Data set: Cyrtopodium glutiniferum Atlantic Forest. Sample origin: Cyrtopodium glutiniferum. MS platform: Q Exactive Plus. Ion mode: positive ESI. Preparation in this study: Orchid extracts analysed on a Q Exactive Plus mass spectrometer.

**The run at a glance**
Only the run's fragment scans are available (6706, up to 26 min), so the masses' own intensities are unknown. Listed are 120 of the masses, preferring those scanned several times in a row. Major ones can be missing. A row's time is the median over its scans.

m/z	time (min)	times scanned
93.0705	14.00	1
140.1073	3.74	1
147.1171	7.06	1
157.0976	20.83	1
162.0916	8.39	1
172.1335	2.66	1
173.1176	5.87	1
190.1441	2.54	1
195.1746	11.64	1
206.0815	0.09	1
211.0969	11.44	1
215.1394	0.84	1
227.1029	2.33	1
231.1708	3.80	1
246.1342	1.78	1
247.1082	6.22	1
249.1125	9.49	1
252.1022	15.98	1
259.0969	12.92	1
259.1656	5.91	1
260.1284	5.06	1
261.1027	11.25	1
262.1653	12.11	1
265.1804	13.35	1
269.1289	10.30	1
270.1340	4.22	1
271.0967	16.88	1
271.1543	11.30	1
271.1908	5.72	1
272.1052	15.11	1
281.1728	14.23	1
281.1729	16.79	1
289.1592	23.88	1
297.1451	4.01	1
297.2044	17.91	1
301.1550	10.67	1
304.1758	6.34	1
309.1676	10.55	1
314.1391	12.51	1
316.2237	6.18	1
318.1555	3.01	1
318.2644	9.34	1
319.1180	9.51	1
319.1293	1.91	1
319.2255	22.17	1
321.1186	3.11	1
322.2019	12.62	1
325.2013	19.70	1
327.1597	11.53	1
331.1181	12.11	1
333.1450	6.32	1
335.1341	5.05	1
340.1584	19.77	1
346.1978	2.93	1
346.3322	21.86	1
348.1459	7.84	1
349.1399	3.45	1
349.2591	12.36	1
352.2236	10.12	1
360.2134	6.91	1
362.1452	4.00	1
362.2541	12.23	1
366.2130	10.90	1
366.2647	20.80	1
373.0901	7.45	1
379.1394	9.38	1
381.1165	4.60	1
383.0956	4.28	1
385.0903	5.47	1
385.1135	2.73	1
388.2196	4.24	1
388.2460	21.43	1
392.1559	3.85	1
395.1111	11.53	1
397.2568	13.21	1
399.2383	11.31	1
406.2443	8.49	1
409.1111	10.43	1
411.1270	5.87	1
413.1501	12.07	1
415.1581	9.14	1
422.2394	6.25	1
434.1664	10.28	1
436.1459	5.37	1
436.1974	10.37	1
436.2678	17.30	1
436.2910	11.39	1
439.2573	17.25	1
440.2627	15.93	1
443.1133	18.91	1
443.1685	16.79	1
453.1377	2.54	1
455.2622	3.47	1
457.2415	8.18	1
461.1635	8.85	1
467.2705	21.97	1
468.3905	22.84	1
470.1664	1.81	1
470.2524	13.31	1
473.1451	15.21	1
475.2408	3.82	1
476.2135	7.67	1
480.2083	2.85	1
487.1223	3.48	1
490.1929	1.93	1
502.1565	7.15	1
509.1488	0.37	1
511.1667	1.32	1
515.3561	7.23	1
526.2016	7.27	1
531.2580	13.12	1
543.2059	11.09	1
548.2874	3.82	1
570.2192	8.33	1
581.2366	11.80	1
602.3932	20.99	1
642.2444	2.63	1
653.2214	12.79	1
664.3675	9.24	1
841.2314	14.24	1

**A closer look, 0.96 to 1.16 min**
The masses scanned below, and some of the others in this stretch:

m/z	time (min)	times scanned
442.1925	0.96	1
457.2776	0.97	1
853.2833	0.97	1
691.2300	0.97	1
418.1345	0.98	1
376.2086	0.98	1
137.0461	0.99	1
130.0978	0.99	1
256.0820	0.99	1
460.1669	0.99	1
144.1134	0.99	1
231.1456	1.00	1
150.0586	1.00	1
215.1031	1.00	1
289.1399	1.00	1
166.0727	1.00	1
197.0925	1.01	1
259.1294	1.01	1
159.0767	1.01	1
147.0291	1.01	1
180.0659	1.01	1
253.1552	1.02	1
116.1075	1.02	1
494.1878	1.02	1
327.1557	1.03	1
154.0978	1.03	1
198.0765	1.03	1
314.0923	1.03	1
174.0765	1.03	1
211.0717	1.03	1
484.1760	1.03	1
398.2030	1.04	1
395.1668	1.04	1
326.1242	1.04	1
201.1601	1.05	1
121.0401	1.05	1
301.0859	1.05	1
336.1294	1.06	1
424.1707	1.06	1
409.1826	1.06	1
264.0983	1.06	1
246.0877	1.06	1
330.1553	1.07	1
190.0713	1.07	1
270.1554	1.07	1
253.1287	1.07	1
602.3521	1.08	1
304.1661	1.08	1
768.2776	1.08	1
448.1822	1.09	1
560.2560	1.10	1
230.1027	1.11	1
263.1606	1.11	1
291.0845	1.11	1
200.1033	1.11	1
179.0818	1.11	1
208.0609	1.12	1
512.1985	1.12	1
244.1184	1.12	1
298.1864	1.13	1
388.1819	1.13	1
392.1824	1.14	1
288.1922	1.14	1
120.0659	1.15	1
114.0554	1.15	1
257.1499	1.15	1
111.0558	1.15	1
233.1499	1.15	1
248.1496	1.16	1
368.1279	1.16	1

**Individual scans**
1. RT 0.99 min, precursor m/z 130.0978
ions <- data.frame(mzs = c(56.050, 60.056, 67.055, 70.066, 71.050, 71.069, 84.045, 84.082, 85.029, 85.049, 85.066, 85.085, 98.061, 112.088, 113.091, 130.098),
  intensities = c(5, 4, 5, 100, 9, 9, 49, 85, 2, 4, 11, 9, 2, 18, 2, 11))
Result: Composition C5H12N3O+; not identified further. (p = 1.00).
Structure candidates for C5H11N3O [M+H]+, most likely first: 4-guanidinobutanal, N=C(N)NCCCC=O, p=0.17; 2-hydroxypyrrolidine-1-carboximidamide, N=C(N)N1CCCC1O, p=0.04; none of these, p=0.79
Assigned peaks: 130.098: C5H12N3O+ precursor; 112.088: C5H10N3+ loss of H2O; 84.045: C4H6NO+ loss of CH6N2; 71.050: C4H7O+ loss of CH5N3; 70.066: C4H8N+ loss of CH4N2O; 56.050: C3H6N+ loss of C2H6N2O

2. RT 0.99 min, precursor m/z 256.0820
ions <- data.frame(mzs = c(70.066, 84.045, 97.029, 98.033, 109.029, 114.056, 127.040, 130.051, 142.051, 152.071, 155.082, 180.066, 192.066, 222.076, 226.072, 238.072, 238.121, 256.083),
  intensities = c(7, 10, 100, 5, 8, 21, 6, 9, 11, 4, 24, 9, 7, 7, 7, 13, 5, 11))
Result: Composition C11H14NO6+; not identified further. (p = 0.99). Class: Carboxylic acids and derivatives.
Assigned peaks: 256.083: C11H14NO6+ precursor; 238.072: C11H12NO5+ loss of H2O; 226.072: C10H12NO5+ loss of CH2O; 192.066: C10H10NO3+ loss of CH2O2 + H2O; 180.066: C9H10NO3+ loss of C2H4O3; 152.071: C8H10NO2+ loss of C3H4O4; 142.051: C6H8NO3+ loss of C5H6O3; 130.051: C5H8NO3+ loss of C6H6O3; 127.040: C6H7O3+ loss of C5H7NO3; 114.056: C5H8NO2+ loss of C6H6O4; 109.029: C6H5O2+ loss of C5H9NO4; 97.029: C5H5O2+ loss of C6H9NO4; 84.045: C4H6NO+ loss of C7H8O5; 70.066: C4H8N+ loss of C7H6O6

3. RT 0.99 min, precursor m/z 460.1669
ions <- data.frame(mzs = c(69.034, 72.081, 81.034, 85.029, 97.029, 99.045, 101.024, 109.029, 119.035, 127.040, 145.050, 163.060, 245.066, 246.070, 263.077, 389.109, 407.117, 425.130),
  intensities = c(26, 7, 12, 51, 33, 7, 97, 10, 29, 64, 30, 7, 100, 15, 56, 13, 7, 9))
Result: Likely formula C16H26O14 ([M+NH4]+, ion C16H30NO14+). (p = 0.99).
Structure candidates for C16H26O14 [M+NH4]+, most likely first: O=C(O)CCC(=O)OCC1OC(OC2C(CO)OC(O)C(O)C2O)C(O)C(O)C1O, p=0.10; O=C(O)CCC(=O)OCC1OC(OC2(CO)OC(CO)C(O)C2O)C(O)C(O)C1O, p=0.05; none of these, p=0.85
Assigned peaks: 425.130: C16H25O13+ loss of H2O + NH3; 389.109: C16H21O11+; 263.077: C10H15O8+ loss of C6H15NO6; 245.066: C10H13O7+; 163.060: C6H11O5+; 145.050: C6H9O4+; 127.040: C6H7O3+; 119.035: C4H7O4+; 109.029: C6H5O2+; 101.024: C4H5O3+; 99.045: C5H7O2+; 97.029: C5H5O2+; 85.029: C4H5O2+; 81.034: C5H5O+; 69.034: C4H5O+

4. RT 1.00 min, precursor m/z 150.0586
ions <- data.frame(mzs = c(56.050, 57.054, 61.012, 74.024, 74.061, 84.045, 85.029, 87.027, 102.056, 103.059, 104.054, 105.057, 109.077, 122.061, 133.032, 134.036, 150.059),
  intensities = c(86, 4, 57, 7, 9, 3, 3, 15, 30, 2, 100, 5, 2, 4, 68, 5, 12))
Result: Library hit: Methionine; C5H11NO2S; [M+H]+; CSCCC(N)C(=O)O.
Assigned peaks: 150.059: C5H12NO2S+ precursor; 133.032: C5H9O2S+ loss of NH3; 104.054: C4H10NS+ loss of CH2O2; 102.056: C4H8NO2+ loss of CH4S; 87.027: C4H7S+ loss of CH5NO2; 85.029: C4H5O2+; 84.045: C4H6NO+; 74.061: C3H8NO+ loss of C2H4OS; 74.024: C2H4NO2+ loss of C3H8S; 61.012: C2H5S+ loss of C3H7NO2; 56.050: C3H6N+ loss of C2H6O2S

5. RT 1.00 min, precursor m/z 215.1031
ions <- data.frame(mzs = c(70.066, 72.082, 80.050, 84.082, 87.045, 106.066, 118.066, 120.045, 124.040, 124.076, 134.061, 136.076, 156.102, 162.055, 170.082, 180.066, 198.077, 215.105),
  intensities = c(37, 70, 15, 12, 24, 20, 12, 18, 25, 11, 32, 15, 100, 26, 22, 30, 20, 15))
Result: Composition C9H15N2O4+; not identified further. (p = 0.99).
Assigned peaks: 215.105: C9H15N2O4+ precursor; 198.077: C9H12NO4+ loss of NH3; 180.066: C9H10NO3+ loss of H2O + NH3; 170.082: C8H12NO3+ loss of CH3NO; 162.055: C9H8NO2+ loss of 2 H2O + NH3; 156.102: C8H14NO2+ loss of CHNO2; 136.076: C8H10NO+ loss of CH5NO3; 134.061: C8H8NO+; 124.076: C7H10NO+ loss of C2H5NO3; 124.040: C6H6NO2+ loss of C3H9NO2; 120.045: C7H6NO+; 118.066: C8H8N+; 106.066: C7H8N+ loss of C2H7NO4; 87.045: C4H7O2+ loss of C5H8N2O2; 84.082: C5H10N+ loss of C4H5NO4; 80.050: C5H6N+ loss of C4H9NO4; 72.082: C4H10N+ loss of C5H5NO4; 70.066: C4H8N+ loss of C5H7NO4

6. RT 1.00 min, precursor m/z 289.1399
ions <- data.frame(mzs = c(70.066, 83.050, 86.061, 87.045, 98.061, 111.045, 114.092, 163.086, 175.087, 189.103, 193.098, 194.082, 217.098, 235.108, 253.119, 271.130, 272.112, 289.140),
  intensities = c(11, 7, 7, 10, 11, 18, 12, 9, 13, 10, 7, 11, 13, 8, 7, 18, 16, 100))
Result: Composition C12H21N2O6+; not identified further. (p = 0.98).
Assigned peaks: 289.140: C12H21N2O6+ precursor; 271.130: C12H19N2O5+ loss of H2O; 253.119: C12H17N2O4+ loss of 2 H2O; 217.098: C12H13N2O2+; 194.082: C10H12NO3+; 193.098: C10H13N2O2+; 189.103: C11H13N2O+; 175.087: C10H11N2O+; 163.086: C9H11N2O+; 114.092: C6H12NO+ loss of C6H9NO5; 111.045: C6H7O2+ loss of C6H14N2O4; 98.061: C5H8NO+ loss of C7H13NO5; 87.045: C4H7O2+; 86.061: C4H8NO+; 83.050: C5H7O+; 70.066: C4H8N+

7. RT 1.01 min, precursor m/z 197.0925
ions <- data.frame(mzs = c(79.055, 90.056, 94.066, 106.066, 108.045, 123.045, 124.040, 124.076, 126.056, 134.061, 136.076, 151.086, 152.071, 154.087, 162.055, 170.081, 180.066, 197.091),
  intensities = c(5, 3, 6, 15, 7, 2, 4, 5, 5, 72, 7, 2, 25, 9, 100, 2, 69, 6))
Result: Composition C9H13N2O3+; not identified further. (p = 0.99).
Assigned peaks: 197.091: C9H13N2O3+ precursor; 180.066: C9H10NO3+ loss of NH3; 162.055: C9H8NO2+ loss of H2O + NH3; 154.087: C8H12NO2+ loss of HNCO; 152.071: C8H10NO2+ loss of CH3NO; 136.076: C8H10NO+ loss of CH3NO2; 134.061: C8H8NO+ loss of CH5NO2; 126.056: C6H8NO2+ loss of C3H5NO; 124.076: C7H10NO+ loss of C2H3NO2; 124.040: C6H6NO2+ loss of C3H7NO; 108.045: C6H6NO+ loss of C3H7NO2; 106.066: C7H8N+ loss of C2H5NO3; 94.066: C6H8N+ loss of C3H5NO3; 79.055: C6H7+ loss of C3H6N2O3

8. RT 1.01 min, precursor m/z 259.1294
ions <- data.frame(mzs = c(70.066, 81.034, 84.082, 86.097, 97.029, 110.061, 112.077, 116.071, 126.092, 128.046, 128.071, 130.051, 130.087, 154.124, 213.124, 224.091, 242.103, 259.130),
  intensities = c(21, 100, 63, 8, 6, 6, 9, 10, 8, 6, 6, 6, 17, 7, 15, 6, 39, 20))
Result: Composition C11H19N2O5+; not identified further. (p = 1.00). Class: Carboxylic acids and derivatives.
Structure candidates for C11H15NO5 [M+NH4]+, most likely first: O=C(O)CCCC(NCc1ccco1)C(=O)O, p=0.20; CC(=O)OC(C)C(NCc1ccco1)C(=O)O, p=0.03; none of these, p=0.77
Assigned peaks: 259.130: C11H19N2O5+ precursor; 213.124: C10H17N2O3+ loss of CH2O2; 154.124: C9H16NO+ loss of C2H3NO4; 130.087: C6H12NO2+ loss of C5H7NO3; 130.051: C5H8NO3+ loss of C6H11NO2; 128.071: C6H10NO2+ loss of C5H9NO3; 126.092: C7H12NO+ loss of C4H7NO4; 116.071: C5H10NO2+ loss of C6H9NO3; 112.077: C6H10NO+ loss of C5H9NO4; 110.061: C6H8NO+ loss of C5H11NO4; 97.029: C5H5O2+ loss of C6H14N2O3; 86.097: C5H12N+ loss of C6H7NO5; 84.082: C5H10N+ loss of C6H9NO5; 81.034: C5H5O+ loss of C6H14N2O4; 70.066: C4H8N+ loss of C7H11NO5

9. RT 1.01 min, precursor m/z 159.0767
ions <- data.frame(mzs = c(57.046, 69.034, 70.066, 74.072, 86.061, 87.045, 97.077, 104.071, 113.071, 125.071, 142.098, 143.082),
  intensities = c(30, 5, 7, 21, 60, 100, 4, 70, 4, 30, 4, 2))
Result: Composition C6H11N2O3+; not identified further. (p = 0.98). Class: Carboxylic acids and derivatives.
Assigned peaks: 104.071: C4H10NO2+ loss of C2HNO; 87.045: C4H7O2+ loss of C2H4N2O; 86.061: C4H8NO+ loss of C2H3NO2; 70.066: C4H8N+ loss of C2H3NO3; 69.034: C4H5O+ loss of C2H6N2O2; 57.046: C2H5N2+ loss of C4H6O3

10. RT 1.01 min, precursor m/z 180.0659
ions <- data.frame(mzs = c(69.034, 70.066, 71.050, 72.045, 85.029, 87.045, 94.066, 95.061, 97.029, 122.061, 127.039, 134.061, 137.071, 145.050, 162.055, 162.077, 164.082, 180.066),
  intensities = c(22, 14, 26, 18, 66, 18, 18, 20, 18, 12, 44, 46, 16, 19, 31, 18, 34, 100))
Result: Formula only (level 4): ion C9H10NO3+; adduct uncertain.
Assigned peaks: 180.066: C9H10NO3+ precursor; 162.055: C9H8NO2+ loss of H2O; 134.061: C8H8NO+ loss of CH2O2; 127.039: C6H7O3+ loss of C3H3N; 122.061: C7H8NO+ loss of C2H2O2; 97.029: C5H5O2+ loss of C4H5NO; 94.066: C6H8N+ loss of C3H2O3; 87.045: C4H7O2+ loss of C5H3NO; 85.029: C4H5O2+ loss of C5H5NO; 72.045: C3H6NO+ loss of C6H4O2; 71.050: C4H7O+ loss of C5H3NO2; 69.034: C4H5O+ loss of C5H5NO2

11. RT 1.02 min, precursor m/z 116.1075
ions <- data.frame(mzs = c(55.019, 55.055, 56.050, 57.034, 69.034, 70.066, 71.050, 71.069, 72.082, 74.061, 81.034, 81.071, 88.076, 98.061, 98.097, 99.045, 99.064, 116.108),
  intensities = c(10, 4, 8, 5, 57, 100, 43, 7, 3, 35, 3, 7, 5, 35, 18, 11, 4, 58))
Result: Composition C6H14NO+; not identified further. (p = 1.00).
Assigned peaks: 116.108: C6H14NO+ precursor; 98.097: C6H12N+ loss of H2O; 88.076: C4H10NO+ loss of C2H4; 81.071: C6H9+ loss of H2O + NH3; 74.061: C3H8NO+ loss of C3H6; 71.050: C4H7O+ loss of C2H7N; 70.066: C4H8N+ loss of C2H6O; 57.034: C3H5O+ loss of C3H9N; 56.050: C3H6N+ loss of C3H8O; 55.055: C4H7+ loss of C2H7NO; 55.019: C3H3O+

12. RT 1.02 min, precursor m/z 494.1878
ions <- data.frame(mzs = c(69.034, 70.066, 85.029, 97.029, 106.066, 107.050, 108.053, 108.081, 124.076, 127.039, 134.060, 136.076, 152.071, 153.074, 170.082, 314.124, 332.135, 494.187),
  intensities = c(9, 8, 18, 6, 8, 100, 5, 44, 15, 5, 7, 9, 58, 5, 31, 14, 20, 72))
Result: Composition C20H32NO13+; not identified further. (p = 1.00).
Assigned peaks: 494.187: C20H32NO13+ precursor; 332.135: C14H22NO8+ loss of C6H10O5; 170.082: C8H12NO3+; 152.071: C8H10NO2+; 136.076: C8H10NO+; 134.060: C8H8NO+; 127.039: C6H7O3+; 124.076: C7H10NO+; 108.081: C7H10N+; 107.050: C7H7O+; 106.066: C7H8N+; 97.029: C5H5O2+; 85.029: C4H5O2+; 70.066: C4H8N+; 69.034: C4H5O+

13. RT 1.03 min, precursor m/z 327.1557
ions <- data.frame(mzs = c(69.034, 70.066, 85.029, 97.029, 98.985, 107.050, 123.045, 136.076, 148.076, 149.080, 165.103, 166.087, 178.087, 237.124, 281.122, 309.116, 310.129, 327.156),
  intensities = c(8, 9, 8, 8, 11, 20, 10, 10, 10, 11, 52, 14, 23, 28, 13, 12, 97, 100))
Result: Composition C15H23N2O6+; not identified further. (p = 0.96).
Assigned peaks: 327.156: C15H23N2O6+ precursor; 310.129: C15H20NO6+ loss of NH3; 237.124: C12H17N2O3+ loss of C3H6O3; 178.087: C10H12NO2+ loss of C5H11NO4; 166.087: C9H12NO2+ loss of C6H11NO4; 165.103: C9H13N2O+ loss of C6H10O5; 148.076: C9H10NO+ loss of C6H13NO5; 136.076: C8H10NO+ loss of C7H13NO5; 123.045: C7H7O2+; 107.050: C7H7O+; 97.029: C5H5O2+; 85.029: C4H5O2+; 70.066: C4H8N+; 69.034: C4H5O+

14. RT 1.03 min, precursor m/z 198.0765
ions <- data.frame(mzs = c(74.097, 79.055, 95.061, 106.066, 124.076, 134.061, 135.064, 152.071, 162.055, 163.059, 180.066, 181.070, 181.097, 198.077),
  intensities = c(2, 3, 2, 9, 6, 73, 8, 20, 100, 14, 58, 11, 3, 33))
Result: Composition C9H12NO4+; not identified further. (p = 1.00).
Assigned peaks: 198.077: C9H12NO4+ precursor; 180.066: C9H10NO3+ loss of H2O; 162.055: C9H8NO2+ loss of 2 H2O; 152.071: C8H10NO2+ loss of CH2O2; 134.061: C8H8NO+ loss of CH2O2 + H2O; 124.076: C7H10NO+ loss of C2H2O3; 106.066: C7H8N+ loss of C2H4O4

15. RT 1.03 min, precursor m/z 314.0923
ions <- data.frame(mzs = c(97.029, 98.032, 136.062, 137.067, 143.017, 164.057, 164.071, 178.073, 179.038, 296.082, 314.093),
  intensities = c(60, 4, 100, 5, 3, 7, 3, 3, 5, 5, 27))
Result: Tentative: 5'-Deoxy-5'-(methylsulfinyl)adenosine (C11H15N5O4S, [M+H]+), CS(=O)CC1OC(n2cnc3c(N)ncnc32)C(O)C1O, or a close isomer.
Assigned peaks: 314.093: C11H16N5O4S+ precursor; 178.073: C7H8N5O+ loss of C4H8O3S; 164.057: C6H6N5O+ loss of C5H10O3S; 143.017: C6H7O2S+ loss of C5H9N5O2; 136.062: C5H6N5+ loss of C6H10O4S; 97.029: C5H5O2+

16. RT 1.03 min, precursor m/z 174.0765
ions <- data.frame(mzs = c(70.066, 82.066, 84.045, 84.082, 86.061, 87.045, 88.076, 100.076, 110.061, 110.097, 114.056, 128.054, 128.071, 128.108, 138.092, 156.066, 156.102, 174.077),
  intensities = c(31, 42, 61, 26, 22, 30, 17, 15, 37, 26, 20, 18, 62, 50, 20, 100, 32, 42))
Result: Composition C7H12NO4+; not identified further. (p = 1.00).
Assigned peaks: 174.077: C7H12NO4+ precursor; 156.066: C7H10NO3+ loss of H2O; 128.071: C6H10NO2+ loss of CH2O2; 114.056: C5H8NO2+ loss of C2H4O2; 110.061: C6H8NO+ loss of CH2O2 + H2O; 100.076: C5H10NO+ loss of C2H2O3; 88.076: C4H10NO+ loss of C3H2O3; 87.045: C4H7O2+ loss of C3H5NO2; 86.061: C4H8NO+ loss of C3H4O3; 84.082: C5H10N+ loss of C2H2O4; 84.045: C4H6NO+ loss of C3H6O3; 82.066: C5H8N+ loss of C2H4O4; 70.066: C4H8N+ loss of C3H4O4

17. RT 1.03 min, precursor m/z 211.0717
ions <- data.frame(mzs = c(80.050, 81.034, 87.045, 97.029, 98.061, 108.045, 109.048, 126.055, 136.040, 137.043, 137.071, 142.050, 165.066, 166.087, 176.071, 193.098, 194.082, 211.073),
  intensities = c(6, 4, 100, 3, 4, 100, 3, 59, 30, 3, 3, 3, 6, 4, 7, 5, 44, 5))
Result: Likely formula C9H10N2O4 ([M+H]+, ion C9H11N2O4+). (p = 0.84). Class: Carboxylic acids and derivatives.
Assigned peaks: 211.073: C9H11N2O4+ precursor; 165.066: C8H9N2O2+ loss of CH2O2; 136.040: C7H6NO2+ loss of C2H5NO2; 126.055: C6H8NO2+ loss of C3H3NO2; 108.045: C6H6NO+ loss of C3H5NO3; 87.045: C4H7O2+ loss of C5H4N2O2; 80.050: C5H6N+ loss of C4H5NO4

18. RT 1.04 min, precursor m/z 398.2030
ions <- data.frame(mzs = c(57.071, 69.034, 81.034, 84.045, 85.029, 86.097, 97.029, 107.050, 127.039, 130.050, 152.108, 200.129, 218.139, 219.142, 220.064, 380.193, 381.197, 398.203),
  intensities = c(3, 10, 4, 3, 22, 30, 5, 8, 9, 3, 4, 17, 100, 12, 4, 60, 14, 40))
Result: Composition C16H32NO10+; not identified further. (p = 0.97). Class: Organooxygen compounds.
Assigned peaks: 398.203: C16H32NO10+ precursor; 380.193: C16H30NO9+ loss of H2O; 218.139: C10H20NO4+ loss of C6H12O6; 200.129: C10H18NO3+ loss of C6H14O7; 152.108: C9H14NO+; 127.039: C6H7O3+; 107.050: C7H7O+; 97.029: C5H5O2+; 86.097: C5H12N+; 85.029: C4H5O2+; 69.034: C4H5O+

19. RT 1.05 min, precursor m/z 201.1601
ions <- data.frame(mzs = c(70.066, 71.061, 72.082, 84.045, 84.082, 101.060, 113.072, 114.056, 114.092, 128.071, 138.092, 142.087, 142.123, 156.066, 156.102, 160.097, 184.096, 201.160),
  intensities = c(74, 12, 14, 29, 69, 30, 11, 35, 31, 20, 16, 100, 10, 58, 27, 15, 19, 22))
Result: Likely formula C10H20N2O2 ([M+H]+, ion C10H21N2O2+). (p = 0.83).
Assigned peaks: 201.160: C10H21N2O2+ precursor; 156.102: C8H14NO2+ loss of C2H7N; 142.123: C8H16NO+ loss of C2H5NO; 142.087: C7H12NO2+ loss of C3H9N; 138.092: C8H12NO+; 128.071: C6H10NO2+ loss of C4H11N; 114.092: C6H12NO+ loss of C4H9NO; 114.056: C5H8NO2+ loss of C5H13N; 113.072: C5H9N2O+ loss of C5H12O; 101.060: C5H9O2+ loss of C5H12N2; 84.082: C5H10N+ loss of C5H11NO2; 84.045: C4H6NO+ loss of C6H15NO; 72.082: C4H10N+ loss of C6H11NO2; 71.061: C3H7N2+ loss of C7H14O2; 70.066: C4H8N+ loss of C6H13NO2

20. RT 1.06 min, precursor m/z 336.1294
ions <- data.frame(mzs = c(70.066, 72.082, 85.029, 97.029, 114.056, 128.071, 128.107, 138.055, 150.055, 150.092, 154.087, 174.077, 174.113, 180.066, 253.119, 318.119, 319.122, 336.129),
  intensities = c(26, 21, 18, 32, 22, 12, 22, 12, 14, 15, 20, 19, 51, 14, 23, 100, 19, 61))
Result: Ion formula probably C13H22NO9+. (p = 0.77).
Assigned peaks: 336.129: C13H22NO9+ precursor; 318.119: C13H20NO8+ loss of H2O; 180.066: C9H10NO3+; 174.113: C8H16NO3+ loss of C5H6O6; 174.077: C7H12NO4+ loss of C6H10O5; 154.087: C8H12NO2+ loss of C5H10O7; 150.092: C9H12NO+ loss of C4H10O8; 150.055: C8H8NO2+; 138.055: C7H8NO2+ loss of C6H14O7; 128.107: C7H14NO+; 128.071: C6H10NO2+; 114.056: C5H8NO2+; 97.029: C5H5O2+; 85.029: C4H5O2+; 72.082: C4H10N+; 70.066: C4H8N+

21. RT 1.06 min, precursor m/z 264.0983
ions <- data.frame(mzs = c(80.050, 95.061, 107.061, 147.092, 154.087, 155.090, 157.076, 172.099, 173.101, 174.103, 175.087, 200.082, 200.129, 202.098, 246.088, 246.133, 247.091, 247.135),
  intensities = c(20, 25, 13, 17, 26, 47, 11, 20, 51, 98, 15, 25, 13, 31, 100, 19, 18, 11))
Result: Likely formula C12H13N3O4 ([M+H]+, ion C12H14N3O4+). (p = 0.91).
Structure candidates for C12H13N3O4 [M+H]+, most likely first: O=Cc1ccc(CO)n1C(Cc1cnc[nH]1)C(=O)O (in silico), p=0.15; none of these, p=0.85
Assigned peaks: 246.088: C12H12N3O3+ loss of H2O; 202.098: C11H12N3O+ loss of CH2O3; 200.082: C11H10N3O+ loss of CH2O2 + H2O; 175.087: C10H11N2O+ loss of C2H3NO3; 174.103: C10H12N3+ loss of C2H2O4; 157.076: C10H9N2+ loss of C2H5NO4; 154.087: C8H12NO2+ loss of C4H2N2O2; 147.092: C9H11N2+ loss of C3H3NO4; 107.061: C6H7N2+ loss of C6H7NO4; 95.061: C5H7N2+ loss of C7H7NO4; 80.050: C5H6N+ loss of C7H8N2O4

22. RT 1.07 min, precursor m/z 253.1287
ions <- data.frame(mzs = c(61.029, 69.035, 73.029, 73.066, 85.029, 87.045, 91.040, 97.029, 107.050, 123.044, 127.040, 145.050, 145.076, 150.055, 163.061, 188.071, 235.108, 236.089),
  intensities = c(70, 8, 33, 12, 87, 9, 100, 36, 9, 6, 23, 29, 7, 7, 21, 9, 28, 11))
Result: Likely formula C10H20O7 ([M+H]+, ion C10H21O7+). (p = 0.99).
Assigned peaks: 163.061: C6H11O5+ loss of C4H10O2; 127.040: C6H7O3+; 123.044: C7H7O2+; 107.050: C7H7O+; 97.029: C5H5O2+; 91.040: C3H7O3+ loss of C7H14O4; 87.045: C4H7O2+ loss of C6H14O5; 85.029: C4H5O2+; 73.066: C4H9O+ loss of C6H12O6; 73.029: C3H5O2+ loss of C7H16O5; 69.035: C4H5O+; 61.029: C2H5O2+ loss of C8H16O5

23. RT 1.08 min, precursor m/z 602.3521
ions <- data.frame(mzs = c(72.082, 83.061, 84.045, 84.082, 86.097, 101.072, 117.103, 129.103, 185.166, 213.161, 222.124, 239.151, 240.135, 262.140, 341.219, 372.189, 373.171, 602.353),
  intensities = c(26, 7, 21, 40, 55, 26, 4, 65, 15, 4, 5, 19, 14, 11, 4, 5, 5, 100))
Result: Likely formula C26H47N7O9 ([M+H]+, ion C26H48N7O9+). (p = 1.00). Class: Carboxylic acids and derivatives.
Structure candidates for C26H47N7O9 [M+H]+, most likely first: CCC(C)C(N)C(=O)NC(C(=O)NC(CCC(N)=O)C(=O)NC(CCCCN)C(=O)NC(CC(=O)O)C(=O)O)C(C)C (in silico), p=0.12; none of these, p=0.88
Assigned peaks: 602.353: C26H48N7O9+ precursor; 372.189: C15H26N5O6+; 341.219: C15H33O8+; 262.140: C10H20N3O5+; 222.124: C11H16N3O2+; 213.161: C11H21N2O2+; 185.166: C10H21N2O+; 129.103: C6H13N2O+; 117.103: C5H13N2O+; 101.072: C4H9N2O+; 86.097: C5H12N+; 84.082: C5H10N+; 84.045: C4H6NO+; 83.061: C4H7N2+; 72.082: C4H10N+

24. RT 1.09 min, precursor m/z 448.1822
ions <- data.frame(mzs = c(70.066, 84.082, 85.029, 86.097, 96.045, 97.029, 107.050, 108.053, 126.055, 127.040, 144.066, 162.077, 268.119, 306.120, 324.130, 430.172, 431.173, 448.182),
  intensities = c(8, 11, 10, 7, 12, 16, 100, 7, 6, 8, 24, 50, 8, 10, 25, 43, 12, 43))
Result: Composition C19H30NO11+; not identified further. (p = 1.00).
Assigned peaks: 448.182: C19H30NO11+ precursor; 430.172: C19H28NO10+ loss of H2O; 324.130: C12H22NO9+ loss of C7H8O2; 306.120: C12H20NO8+ loss of C7H10O3; 268.119: C13H18NO5+ loss of C6H12O6; 162.077: C6H12NO4+; 144.066: C6H10NO3+; 127.040: C6H7O3+; 126.055: C6H8NO2+; 107.050: C7H7O+; 97.029: C5H5O2+; 96.045: C5H6NO+; 86.097: C5H12N+; 85.029: C4H5O2+; 84.082: C5H10N+; 70.066: C4H8N+

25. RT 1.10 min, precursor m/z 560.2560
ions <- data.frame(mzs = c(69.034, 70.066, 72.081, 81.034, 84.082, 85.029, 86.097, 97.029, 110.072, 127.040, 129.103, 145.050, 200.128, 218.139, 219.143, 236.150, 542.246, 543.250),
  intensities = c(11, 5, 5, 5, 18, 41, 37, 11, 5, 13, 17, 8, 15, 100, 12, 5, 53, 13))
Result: Likely formula C22H41NO15 ([M+H]+, ion C22H42NO15+). (p = 0.97). Class: Organooxygen compounds.
Assigned peaks: 542.246: C22H40NO14+ loss of H2O; 236.150: C10H22NO5+; 218.139: C10H20NO4+; 200.128: C10H18NO3+; 145.050: C6H9O4+; 127.040: C6H7O3+; 97.029: C5H5O2+; 86.097: C5H12N+; 85.029: C4H5O2+; 84.082: C5H10N+; 81.034: C5H5O+; 72.081: C4H10N+; 70.066: C4H8N+; 69.034: C4H5O+

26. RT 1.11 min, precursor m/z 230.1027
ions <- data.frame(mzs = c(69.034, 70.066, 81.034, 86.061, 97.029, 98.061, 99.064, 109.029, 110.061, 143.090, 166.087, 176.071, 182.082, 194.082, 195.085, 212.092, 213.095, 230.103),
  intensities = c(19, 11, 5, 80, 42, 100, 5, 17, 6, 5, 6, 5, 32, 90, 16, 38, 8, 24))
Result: Composition C10H16NO5+; not identified further. (p = 1.00).
Assigned peaks: 230.103: C10H16NO5+ precursor; 212.092: C10H14NO4+ loss of H2O; 194.082: C10H12NO3+ loss of 2 H2O; 182.082: C9H12NO3+ loss of CH4O2; 176.071: C10H10NO2+ loss of 3 H2O; 166.087: C9H12NO2+ loss of CH2O2 + H2O; 110.061: C6H8NO+ loss of C4H8O4; 109.029: C6H5O2+ loss of C4H11NO3; 98.061: C5H8NO+ loss of C5H8O4; 97.029: C5H5O2+ loss of C5H11NO3; 86.061: C4H8NO+ loss of C6H8O4; 81.034: C5H5O+ loss of C5H11NO4; 70.066: C4H8N+ loss of C6H8O5; 69.034: C4H5O+ loss of C6H11NO4

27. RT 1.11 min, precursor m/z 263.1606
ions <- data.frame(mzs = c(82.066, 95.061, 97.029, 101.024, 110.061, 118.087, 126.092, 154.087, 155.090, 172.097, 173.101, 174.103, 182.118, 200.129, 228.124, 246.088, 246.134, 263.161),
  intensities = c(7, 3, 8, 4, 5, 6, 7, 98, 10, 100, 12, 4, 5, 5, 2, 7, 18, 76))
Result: Likely formula C11H22N2O5 ([M+H]+, ion C11H23N2O5+). (p = 0.85).
Assigned peaks: 263.161: C11H23N2O5+ precursor; 246.134: C11H20NO5+ loss of NH3; 200.129: C10H18NO3+ loss of CH5NO2; 182.118: C10H16NO2+; 172.097: C8H14NO3+ loss of C3H9NO2; 154.087: C8H12NO2+; 126.092: C7H12NO+ loss of C4H11NO4; 118.087: C5H12NO2+ loss of C6H11NO3; 110.061: C6H8NO+; 97.029: C5H5O2+; 82.066: C5H8N+ loss of C6H15NO5

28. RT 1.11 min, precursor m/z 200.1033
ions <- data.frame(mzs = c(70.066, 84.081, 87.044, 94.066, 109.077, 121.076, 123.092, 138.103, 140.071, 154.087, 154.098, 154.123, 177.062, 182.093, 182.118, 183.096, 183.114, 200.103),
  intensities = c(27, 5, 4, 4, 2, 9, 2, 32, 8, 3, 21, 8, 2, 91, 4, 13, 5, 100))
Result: Composition C8H14N3O3+; not identified further. (p = 0.99).
Assigned peaks: 200.103: C8H14N3O3+ precursor; 182.093: C8H12N3O2+ loss of H2O; 154.098: C7H12N3O+ loss of CH2O2; 140.071: C7H10NO2+ loss of CH4N2O; 138.103: C7H12N3+ loss of CH2O3; 121.076: C7H9N2+ loss of CH5NO3; 94.066: C6H8N+ loss of C2H6N2O3; 87.044: C4H7O2+ loss of C4H7N3O; 84.081: C5H10N+ loss of C3H4N2O3; 70.066: C4H8N+ loss of C4H6N2O3

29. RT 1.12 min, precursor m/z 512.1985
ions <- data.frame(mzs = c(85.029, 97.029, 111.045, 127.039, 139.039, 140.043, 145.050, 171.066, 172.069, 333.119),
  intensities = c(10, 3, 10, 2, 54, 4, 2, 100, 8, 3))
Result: Likely formula C20H30O14 ([M+NH4]+, ion C20H34NO14+). (p = 0.99). Class: Organooxygen compounds.
Assigned peaks: 171.066: C8H11O4+; 139.039: C7H7O3+; 111.045: C6H7O2+; 85.029: C4H5O2+

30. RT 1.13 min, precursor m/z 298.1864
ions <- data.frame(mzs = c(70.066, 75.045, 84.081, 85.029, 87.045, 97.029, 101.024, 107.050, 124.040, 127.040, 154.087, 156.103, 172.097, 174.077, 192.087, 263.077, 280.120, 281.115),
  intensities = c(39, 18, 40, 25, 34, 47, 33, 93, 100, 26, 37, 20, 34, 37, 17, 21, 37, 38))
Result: Small ions: 97.029 C5H5O2+, 87.045 C4H7O2+, 85.029 C4H5O2+, 84.081 C5H10N+, 75.045 C3H7O2+, 70.066 C4H8N+. No confident formula. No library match.

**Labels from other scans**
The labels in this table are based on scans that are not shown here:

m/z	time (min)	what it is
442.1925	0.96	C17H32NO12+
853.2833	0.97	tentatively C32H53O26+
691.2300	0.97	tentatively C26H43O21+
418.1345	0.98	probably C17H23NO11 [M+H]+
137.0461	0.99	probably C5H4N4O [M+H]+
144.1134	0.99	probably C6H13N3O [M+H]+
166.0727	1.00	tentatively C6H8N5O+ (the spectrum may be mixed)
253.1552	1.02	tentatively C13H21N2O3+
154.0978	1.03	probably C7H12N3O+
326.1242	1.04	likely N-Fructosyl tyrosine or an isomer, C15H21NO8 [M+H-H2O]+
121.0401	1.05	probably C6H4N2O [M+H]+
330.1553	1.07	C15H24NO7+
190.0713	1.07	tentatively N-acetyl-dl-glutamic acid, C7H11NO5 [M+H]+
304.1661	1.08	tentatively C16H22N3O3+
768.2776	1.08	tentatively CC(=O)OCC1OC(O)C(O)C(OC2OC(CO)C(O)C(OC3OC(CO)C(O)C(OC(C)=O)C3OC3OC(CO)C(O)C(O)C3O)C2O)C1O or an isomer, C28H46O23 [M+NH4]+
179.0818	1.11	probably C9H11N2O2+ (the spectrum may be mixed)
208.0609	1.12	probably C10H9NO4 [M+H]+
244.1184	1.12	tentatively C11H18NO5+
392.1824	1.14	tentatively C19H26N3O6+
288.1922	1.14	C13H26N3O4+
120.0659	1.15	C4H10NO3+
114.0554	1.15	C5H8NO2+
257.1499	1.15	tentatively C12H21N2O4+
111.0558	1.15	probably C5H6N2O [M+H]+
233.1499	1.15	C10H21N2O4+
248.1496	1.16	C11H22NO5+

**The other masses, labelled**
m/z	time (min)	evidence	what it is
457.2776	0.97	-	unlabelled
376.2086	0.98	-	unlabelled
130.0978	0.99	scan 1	C5H12N3O+
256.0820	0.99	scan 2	C11H14NO6+
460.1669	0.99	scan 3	probably C16H26O14 [M+NH4]+
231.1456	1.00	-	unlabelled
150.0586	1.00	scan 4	putatively Methionine, C5H11NO2S [M+H]+
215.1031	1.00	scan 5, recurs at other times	C9H15N2O4+ (perhaps background, or a peak's tail)
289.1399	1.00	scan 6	C12H21N2O6+
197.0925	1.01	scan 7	C9H13N2O3+
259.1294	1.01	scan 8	C11H19N2O5+
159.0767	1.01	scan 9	C6H11N2O3+
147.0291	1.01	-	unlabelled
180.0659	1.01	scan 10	C9H10NO3+
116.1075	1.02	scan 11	C6H14NO+
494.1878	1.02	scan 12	C20H32NO13+
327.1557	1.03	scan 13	C15H23N2O6+
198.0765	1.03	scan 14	C9H12NO4+
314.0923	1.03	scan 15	tentatively 5'-Deoxy-5'-(methylsulfinyl)adenosine or an isomer, C11H15N5O4S [M+H]+
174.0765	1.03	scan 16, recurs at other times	C7H12NO4+ (perhaps background, or a peak's tail)
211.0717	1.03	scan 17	probably C9H10N2O4 [M+H]+
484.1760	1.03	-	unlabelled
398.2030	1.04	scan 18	C16H32NO10+
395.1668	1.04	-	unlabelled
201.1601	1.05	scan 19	probably C10H20N2O2 [M+H]+
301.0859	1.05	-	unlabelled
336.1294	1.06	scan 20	tentatively C13H22NO9+
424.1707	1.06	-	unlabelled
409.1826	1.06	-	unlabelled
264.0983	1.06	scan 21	probably C12H13N3O4 [M+H]+
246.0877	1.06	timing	probably [M+H-H2O]+ of the molecule that gives 264.0983 (C12H13N3O4)
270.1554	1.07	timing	probably [M+NH4]+ of the molecule that gives 253.1287 (C10H20O7)
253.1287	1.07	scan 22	probably C10H20O7 [M+H]+
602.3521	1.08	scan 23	probably C26H47N7O9 [M+H]+
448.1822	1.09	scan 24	C19H30NO11+
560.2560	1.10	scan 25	probably C22H41NO15 [M+H]+
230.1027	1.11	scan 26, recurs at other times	C10H16NO5+ (perhaps background, or a peak's tail)
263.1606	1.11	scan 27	probably C11H22N2O5 [M+H]+
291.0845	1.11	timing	probably [M+K]+ of the molecule that gives 253.1287 (C10H20O7)
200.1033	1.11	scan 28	C8H14N3O3+
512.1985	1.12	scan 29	probably C20H30O14 [M+NH4]+
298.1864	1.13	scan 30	unlabelled
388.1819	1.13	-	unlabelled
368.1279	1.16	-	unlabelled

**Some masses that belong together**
- At 1.06 min, 2 masses probably come from one molecule, C12H13N3O4: 264.0983 [M+H]+ and 246.0877 [M+H-H2O]+.
- At 1.07 min, 3 masses probably come from one molecule, C10H20O7: 253.1287 [M+H]+, 270.1554 [M+NH4]+ and 291.0845 [M+K]+.